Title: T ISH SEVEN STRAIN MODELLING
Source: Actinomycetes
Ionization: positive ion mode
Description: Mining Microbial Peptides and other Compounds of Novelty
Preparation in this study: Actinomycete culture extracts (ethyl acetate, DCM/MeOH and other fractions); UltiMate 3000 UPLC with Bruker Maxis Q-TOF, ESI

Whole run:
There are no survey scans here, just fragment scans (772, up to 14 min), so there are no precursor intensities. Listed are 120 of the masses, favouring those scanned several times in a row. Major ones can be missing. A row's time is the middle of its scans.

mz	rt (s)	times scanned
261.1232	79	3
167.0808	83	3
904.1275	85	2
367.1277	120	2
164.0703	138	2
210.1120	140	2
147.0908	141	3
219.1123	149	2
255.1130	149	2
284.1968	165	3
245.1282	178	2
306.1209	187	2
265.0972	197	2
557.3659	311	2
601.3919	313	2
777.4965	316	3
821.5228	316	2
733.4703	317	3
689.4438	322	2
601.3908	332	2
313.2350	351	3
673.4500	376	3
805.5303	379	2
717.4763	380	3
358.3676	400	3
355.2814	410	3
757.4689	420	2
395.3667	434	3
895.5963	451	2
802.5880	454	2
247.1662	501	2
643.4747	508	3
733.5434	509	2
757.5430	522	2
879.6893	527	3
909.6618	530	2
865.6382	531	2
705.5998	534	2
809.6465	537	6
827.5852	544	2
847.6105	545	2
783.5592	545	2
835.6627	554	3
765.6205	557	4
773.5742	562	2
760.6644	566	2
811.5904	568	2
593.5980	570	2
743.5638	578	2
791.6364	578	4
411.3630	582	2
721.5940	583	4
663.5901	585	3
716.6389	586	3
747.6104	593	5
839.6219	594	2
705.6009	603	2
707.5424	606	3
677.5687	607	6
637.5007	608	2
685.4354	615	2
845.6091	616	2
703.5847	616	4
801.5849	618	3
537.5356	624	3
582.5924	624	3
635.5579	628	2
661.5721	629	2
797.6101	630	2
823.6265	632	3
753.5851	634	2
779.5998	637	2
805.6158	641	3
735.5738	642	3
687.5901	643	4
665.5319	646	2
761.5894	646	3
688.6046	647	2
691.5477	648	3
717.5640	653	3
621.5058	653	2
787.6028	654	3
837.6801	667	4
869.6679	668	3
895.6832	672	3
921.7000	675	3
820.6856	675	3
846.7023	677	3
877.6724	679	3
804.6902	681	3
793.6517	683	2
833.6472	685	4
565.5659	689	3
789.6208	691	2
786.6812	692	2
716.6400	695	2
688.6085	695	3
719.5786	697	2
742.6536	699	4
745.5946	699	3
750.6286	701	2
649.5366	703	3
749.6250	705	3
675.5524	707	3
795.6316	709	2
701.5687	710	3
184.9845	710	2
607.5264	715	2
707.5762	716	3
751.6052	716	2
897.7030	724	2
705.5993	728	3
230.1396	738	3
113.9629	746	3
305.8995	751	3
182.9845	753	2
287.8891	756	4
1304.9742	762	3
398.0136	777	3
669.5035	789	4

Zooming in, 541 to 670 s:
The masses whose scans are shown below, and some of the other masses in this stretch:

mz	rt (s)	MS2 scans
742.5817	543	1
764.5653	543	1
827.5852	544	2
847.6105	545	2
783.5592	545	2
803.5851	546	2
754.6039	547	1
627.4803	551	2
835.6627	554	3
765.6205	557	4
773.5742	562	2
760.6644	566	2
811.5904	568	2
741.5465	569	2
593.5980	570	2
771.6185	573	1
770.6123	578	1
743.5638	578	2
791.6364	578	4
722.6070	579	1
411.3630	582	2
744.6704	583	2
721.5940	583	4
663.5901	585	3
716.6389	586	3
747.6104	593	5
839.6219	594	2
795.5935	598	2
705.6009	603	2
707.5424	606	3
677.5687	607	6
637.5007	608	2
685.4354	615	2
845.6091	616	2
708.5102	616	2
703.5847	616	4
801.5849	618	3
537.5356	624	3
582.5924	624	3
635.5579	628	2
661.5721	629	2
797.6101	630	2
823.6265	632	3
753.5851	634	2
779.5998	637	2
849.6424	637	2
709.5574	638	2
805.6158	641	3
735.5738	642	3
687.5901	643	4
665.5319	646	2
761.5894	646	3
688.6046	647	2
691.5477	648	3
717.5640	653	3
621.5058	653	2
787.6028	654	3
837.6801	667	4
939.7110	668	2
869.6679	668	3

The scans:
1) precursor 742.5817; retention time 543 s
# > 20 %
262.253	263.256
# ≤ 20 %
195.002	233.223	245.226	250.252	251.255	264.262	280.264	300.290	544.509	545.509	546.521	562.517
Likely formula C42H79NO9 ([M+H]+, ion C42H80NO9+). (p = 0.99). Class: Sphingolipids.
Peaks: m/z 562.517 C36H68NO3+ | m/z 544.509 C36H66NO2+ | m/z 300.290 C18H38NO2+ | m/z 280.264 C18H34NO+ | m/z 262.253 C18H32N+ | m/z 250.252 C17H32N+ | m/z 245.226 C18H29+

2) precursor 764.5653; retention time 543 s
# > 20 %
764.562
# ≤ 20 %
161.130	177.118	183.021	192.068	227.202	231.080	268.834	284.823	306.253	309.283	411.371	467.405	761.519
Appears at about the same time as scan 1, and together they fit one molecule, C42H79NO9, as [M+H]+ there and [M+Na]+ here. [M+Na]+ of HexCer 36:2;O3, C42H79NO9. This ion alone may not settle the call. (p = 0.92).
Peaks: m/z 764.562 C42H79NNaO9+ (precursor) | m/z 231.080 C17H11O+ | m/z 227.202 C14H27O2+

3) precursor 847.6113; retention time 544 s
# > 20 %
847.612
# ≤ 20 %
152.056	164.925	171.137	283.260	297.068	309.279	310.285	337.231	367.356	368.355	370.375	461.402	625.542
Best ion formula, uncertain: C44H88NaO13+. This ion alone may not settle the call.

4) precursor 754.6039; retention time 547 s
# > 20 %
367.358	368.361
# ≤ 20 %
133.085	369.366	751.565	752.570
Likely formula C40H80O11 ([M+NH4]+, ion C40H84NO11+). (p = 0.96).
Peaks: m/z 367.358 C24H47O2+
Chance of each structure for C40H80O11 [M+NH4]+: CCCCCCCCCCCCCCCCCCCCCC(=O)OCCOCCOCCOCCOCCOCCOCCOCCOCCO (in silico) 0.20 | something else 0.80

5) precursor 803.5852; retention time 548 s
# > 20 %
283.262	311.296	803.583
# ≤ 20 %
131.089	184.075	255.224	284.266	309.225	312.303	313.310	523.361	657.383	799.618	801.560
Likely formula C42H84O12 ([M+Na]+, ion C42H84NaO12+). This ion alone may not settle the call. (p = 0.88).
Peaks: m/z 803.583 C42H84NaO12+ (precursor) | m/z 311.296 C20H39O2+ | m/z 283.262 C18H35O2+

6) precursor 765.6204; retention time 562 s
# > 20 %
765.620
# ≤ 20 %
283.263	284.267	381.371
[M+Na]+ of C44H86O8; probably CCCCCCCCCCCCCCCCCC(=O)OCCOCCOCCOCCOCCOC(=O)CCCCCCCCCCCCCCC or a near isomer. (p = 0.73). Class: Glycerolipids. This ion alone may not settle the call.
Peaks: m/z 765.620 C44H86NaO8+ (precursor) | m/z 381.371 C25H49O2+ | m/z 283.263 C18H35O2+

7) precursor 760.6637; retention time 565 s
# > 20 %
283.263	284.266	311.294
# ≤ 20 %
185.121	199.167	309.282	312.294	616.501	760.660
[M+NH4]+ of C44H86O8; probably CCCCCCCCCCCCCCCCCC(=O)OCCOCCOCCOCCOCCOC(=O)CCCCCCCCCCCCCCC or a near isomer. (p = 0.77). Class: Glycerolipids.
Peaks: m/z 760.660 C44H90NO8+ (precursor) | m/z 311.294 C20H39O2+ | m/z 283.263 C18H35O2+

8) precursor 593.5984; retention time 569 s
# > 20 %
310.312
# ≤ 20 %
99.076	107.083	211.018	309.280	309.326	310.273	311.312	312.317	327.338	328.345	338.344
[M+H]+ of C38H76N2O2; probably CCCCCCCCCCCCCCCCCC(=O)NCCNC(=O)CCCCCCCCCCCCCCCCC or a near isomer. (p = 0.74). Class: Fatty Acyls.
Peaks: m/z 327.338 C20H43N2O+ | m/z 310.312 C20H40NO+ | m/z 309.326 C20H41N2+

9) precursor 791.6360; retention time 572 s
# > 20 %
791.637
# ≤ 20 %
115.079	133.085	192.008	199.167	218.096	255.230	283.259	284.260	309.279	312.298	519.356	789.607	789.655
Unassigned.

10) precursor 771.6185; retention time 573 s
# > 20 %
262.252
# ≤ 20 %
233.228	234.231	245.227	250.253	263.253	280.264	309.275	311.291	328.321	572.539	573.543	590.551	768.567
Probably HexCer 38:2;O3, C44H83NO9, as [M+H]+. The selected precursor is its M+1 isotope peak. (p = 0.72)

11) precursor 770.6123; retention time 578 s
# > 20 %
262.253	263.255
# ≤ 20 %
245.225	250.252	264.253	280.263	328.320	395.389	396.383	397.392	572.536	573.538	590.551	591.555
[M+H]+ of HexCer 38:2;O3, C44H83NO9. (p = 0.96).
Peaks: m/z 590.551 C38H72NO3+ | m/z 395.389 C26H51O2+ | m/z 328.320 C20H42NO2+ | m/z 280.263 C18H34NO+ | m/z 262.253 C18H32N+ | m/z 250.252 C17H32N+ | m/z 245.225 C18H29+

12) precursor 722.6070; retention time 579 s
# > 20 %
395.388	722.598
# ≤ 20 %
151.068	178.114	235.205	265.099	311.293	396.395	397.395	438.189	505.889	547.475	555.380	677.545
Best ion formula, uncertain: C44H81O7+. The selected precursor is its M+1 isotope peak. (p = 0.59)

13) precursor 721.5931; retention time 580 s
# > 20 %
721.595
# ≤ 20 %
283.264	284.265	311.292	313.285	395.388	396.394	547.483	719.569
Best ion formula, uncertain: C44H81O7+. This scan alone may not settle the call. (p = 0.79).
Peaks: m/z 721.595 C44H81O7+ (precursor) | m/z 395.388 C26H51O2+ | m/z 311.292 C20H39O2+ | m/z 283.264 C18H35O2+
Chance of each structure for C44H80O7 [M+H]+: CCCCCCCCCCCCCCCCCCCCC1OC(=O)CC2(O)CC(=O)OC1(CCCCCCCCCCCCCCCC)OC2=O 0.11 | CCCCCCCCCCCCCCCCC12OC(=O)CC(O)(CC(=O)OC1CCCCCCCCCCCCCCCCCC(C)C)C(=O)O2 0.04 | something else 0.85

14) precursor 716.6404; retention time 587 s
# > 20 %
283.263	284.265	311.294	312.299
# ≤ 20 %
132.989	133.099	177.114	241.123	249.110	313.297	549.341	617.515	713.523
[M+NH4]+ of C42H82O7; probably CCCCCCCCCCCCCCCCCC(=O)OCCOCCOCCOCCOC(=O)CCCCCCCCCCCCCCC or a near isomer. (p = 0.77). Class: Glycerolipids.
Peaks: m/z 311.294 C20H39O2+ | m/z 283.263 C18H35O2+

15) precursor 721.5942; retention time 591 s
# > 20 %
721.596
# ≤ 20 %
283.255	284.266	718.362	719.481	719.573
Elutes with scan 14, and together they fit one molecule, C42H82O7, as [M+NH4]+ there and [M+Na]+ here. Going by this scan only: Best ion formula, uncertain: C44H81O7+. This scan alone may not settle the call.

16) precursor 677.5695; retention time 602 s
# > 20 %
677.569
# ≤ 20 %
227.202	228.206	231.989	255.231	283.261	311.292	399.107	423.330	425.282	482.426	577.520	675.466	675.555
Best ion formula, uncertain: C42H77O6+.

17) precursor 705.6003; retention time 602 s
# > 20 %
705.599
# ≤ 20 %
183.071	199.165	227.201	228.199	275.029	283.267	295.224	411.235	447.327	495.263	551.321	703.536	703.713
Best ion formula, uncertain: C42H82NaO6+. This ion alone may not settle the call.

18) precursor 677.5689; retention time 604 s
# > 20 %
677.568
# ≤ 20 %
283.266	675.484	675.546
Best ion formula, uncertain: C42H77O6+. This scan alone may not settle the call.

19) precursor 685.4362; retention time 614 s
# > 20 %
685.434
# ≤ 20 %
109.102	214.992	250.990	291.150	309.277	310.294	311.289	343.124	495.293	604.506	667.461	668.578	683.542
Ion formula C42H63NaO4P+; adduct and structure open. This ion alone may not settle the call.

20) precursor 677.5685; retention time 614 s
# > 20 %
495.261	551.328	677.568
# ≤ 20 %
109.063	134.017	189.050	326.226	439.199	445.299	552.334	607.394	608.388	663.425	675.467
Ion formula C40H78NaO6+; adduct and structure open. This ion alone may not settle the call.

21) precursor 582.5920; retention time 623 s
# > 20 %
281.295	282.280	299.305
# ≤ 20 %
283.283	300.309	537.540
[M+NH4]+ of C36H72N2O2; probably N-[2-(hexadecanoylamino)ethyl]octadecanamide, CCCCCCCCCCCCCCCCCC(=O)NCCNC(=O)CCCCCCCCCCCCCCC or a near isomer. (p = 0.71).
Peaks: m/z 299.305 C18H39N2O+ | m/z 282.280 C18H36NO+ | m/z 281.295 C18H37N2+

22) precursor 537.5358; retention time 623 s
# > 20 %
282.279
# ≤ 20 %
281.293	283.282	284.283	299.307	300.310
[M+H]+ of C34H68N2O2; a weak lead is N-[2-(hexadecanoylamino)ethyl]hexadecanamide, CCCCCCCCCCCCCCCC(=O)NCCNC(=O)CCCCCCCCCCCCCCC or something close to it. (p = 0.68). Class: Fatty Acyls.
Peaks: m/z 299.307 C18H39N2O+ | m/z 282.279 C18H36NO+ | m/z 281.293 C18H37N2+

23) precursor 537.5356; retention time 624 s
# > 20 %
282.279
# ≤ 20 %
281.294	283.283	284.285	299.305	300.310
[M+H]+ of C34H68N2O2; a weak lead is N-[2-(hexadecanoylamino)ethyl]hexadecanamide, CCCCCCCCCCCCCCCC(=O)NCCNC(=O)CCCCCCCCCCCCCCC or something close to it. (p = 0.68). Class: Fatty Acyls.
Peaks: m/z 299.305 C18H39N2O+ | m/z 282.279 C18H36NO+ | m/z 281.294 C18H37N2+

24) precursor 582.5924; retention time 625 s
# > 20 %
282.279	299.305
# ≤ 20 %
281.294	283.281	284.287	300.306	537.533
[M+NH4]+ of C36H72N2O2; probably N-[2-(hexadecanoylamino)ethyl]octadecanamide, CCCCCCCCCCCCCCCCCC(=O)NCCNC(=O)CCCCCCCCCCCCCCC or a near isomer. (p = 0.71).
Peaks: m/z 299.305 C18H39N2O+ | m/z 282.279 C18H36NO+ | m/z 281.294 C18H37N2+

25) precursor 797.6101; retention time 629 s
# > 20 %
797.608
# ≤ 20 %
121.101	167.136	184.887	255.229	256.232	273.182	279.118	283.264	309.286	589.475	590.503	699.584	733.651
Best ion formula, uncertain: C44H86NaO10+. This ion alone may not settle the call. (p = 0.69).
Peaks: m/z 797.608 C44H86NaO10+ (precursor) | m/z 589.475 C35H66NaO5+ | m/z 283.264 C18H35O2+ | m/z 255.229 C16H31O2+ | m/z 121.101 C9H13+

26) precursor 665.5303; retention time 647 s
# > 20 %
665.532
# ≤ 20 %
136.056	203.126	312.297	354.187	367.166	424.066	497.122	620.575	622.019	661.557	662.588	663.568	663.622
Likely inorganic or metal-containing ion. This scan alone may not settle the call. (p = 0.76)

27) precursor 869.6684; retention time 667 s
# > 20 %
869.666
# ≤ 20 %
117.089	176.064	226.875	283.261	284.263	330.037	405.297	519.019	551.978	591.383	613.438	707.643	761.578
Best ion formula, uncertain: C55H90NaO6+. This ion alone may not settle the call.

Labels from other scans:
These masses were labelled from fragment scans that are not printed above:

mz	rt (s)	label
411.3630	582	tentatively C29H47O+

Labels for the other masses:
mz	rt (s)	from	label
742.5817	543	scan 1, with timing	probably [M+H]+ of the molecule that gives 764.5653 (likely HexCer 36:2;O3)
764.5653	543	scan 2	likely HexCer 36:2;O3, C42H79NO9 [M+Na]+
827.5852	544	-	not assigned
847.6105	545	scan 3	tentatively C44H88NaO13+
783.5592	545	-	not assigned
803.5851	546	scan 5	probably C42H84O12 [M+Na]+
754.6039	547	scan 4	probably C40H80O11 [M+NH4]+
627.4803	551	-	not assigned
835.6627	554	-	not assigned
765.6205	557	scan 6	likely CCCCCCCCCCCCCCCCCC(=O)OCCOCCOCCOCCOCCOC(=O)CCCCCCCCCCCCCCC or an isomer, C44H86O8 [M+Na]+, usually a lab contaminant
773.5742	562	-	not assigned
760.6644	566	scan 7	likely CCCCCCCCCCCCCCCCCC(=O)OCCOCCOCCOCCOCCOC(=O)CCCCCCCCCCCCCCC or an isomer, C44H86O8 [M+NH4]+, usually a lab contaminant
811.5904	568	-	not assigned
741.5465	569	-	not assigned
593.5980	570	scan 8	likely CCCCCCCCCCCCCCCCCC(=O)NCCNC(=O)CCCCCCCCCCCCCCCCC or an isomer, C38H76N2O2 [M+H]+, usually a lab contaminant
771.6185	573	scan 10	perhaps an isotope peak of C44H84NO9+
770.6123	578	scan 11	HexCer 38:2;O3, C44H83NO9 [M+H]+
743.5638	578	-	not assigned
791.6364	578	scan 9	not assigned
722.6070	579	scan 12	perhaps an isotope peak of C44H81O7+
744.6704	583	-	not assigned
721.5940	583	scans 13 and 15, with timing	tentatively C44H81O7+, though it may just be [M+Na]+ of the molecule that gives 716.6389 (C42H82O7), usually a lab contaminant
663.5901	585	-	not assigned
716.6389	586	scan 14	likely CCCCCCCCCCCCCCCCCC(=O)OCCOCCOCCOCCOC(=O)CCCCCCCCCCCCCCC or an isomer, C42H82O7 [M+NH4]+, usually a lab contaminant
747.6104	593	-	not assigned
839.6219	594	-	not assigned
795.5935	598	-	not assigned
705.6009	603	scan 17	tentatively C42H82NaO6+
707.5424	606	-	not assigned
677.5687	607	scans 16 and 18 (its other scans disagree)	tentatively C42H77O6+
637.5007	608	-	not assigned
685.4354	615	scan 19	probably C42H63NaO4P+
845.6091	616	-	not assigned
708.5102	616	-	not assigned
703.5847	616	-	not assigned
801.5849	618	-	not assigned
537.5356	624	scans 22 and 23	tentatively N-[2-(hexadecanoylamino)ethyl]hexadecanamide or an isomer, C34H68N2O2 [M+H]+, usually a lab contaminant
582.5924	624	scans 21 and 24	likely N-[2-(hexadecanoylamino)ethyl]octadecanamide or an isomer, C36H72N2O2 [M+NH4]+, usually a lab contaminant
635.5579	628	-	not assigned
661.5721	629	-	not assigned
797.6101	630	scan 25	tentatively C44H86NaO10+
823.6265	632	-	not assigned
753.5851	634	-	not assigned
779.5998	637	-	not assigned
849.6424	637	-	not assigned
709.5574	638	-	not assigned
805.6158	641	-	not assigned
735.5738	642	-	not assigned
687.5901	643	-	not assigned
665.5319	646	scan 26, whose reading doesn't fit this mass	not assigned
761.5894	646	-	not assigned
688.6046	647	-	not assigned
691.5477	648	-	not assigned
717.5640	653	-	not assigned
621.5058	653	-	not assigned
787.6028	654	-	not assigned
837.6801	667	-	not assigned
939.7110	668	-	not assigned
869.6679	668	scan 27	tentatively C55H90NaO6+

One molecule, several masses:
- At 543 s, 2 masses probably come from one molecule, likely HexCer 36:2;O3 (C42H79NO9): 764.5653 [M+Na]+ and 742.5817 [M+H]+.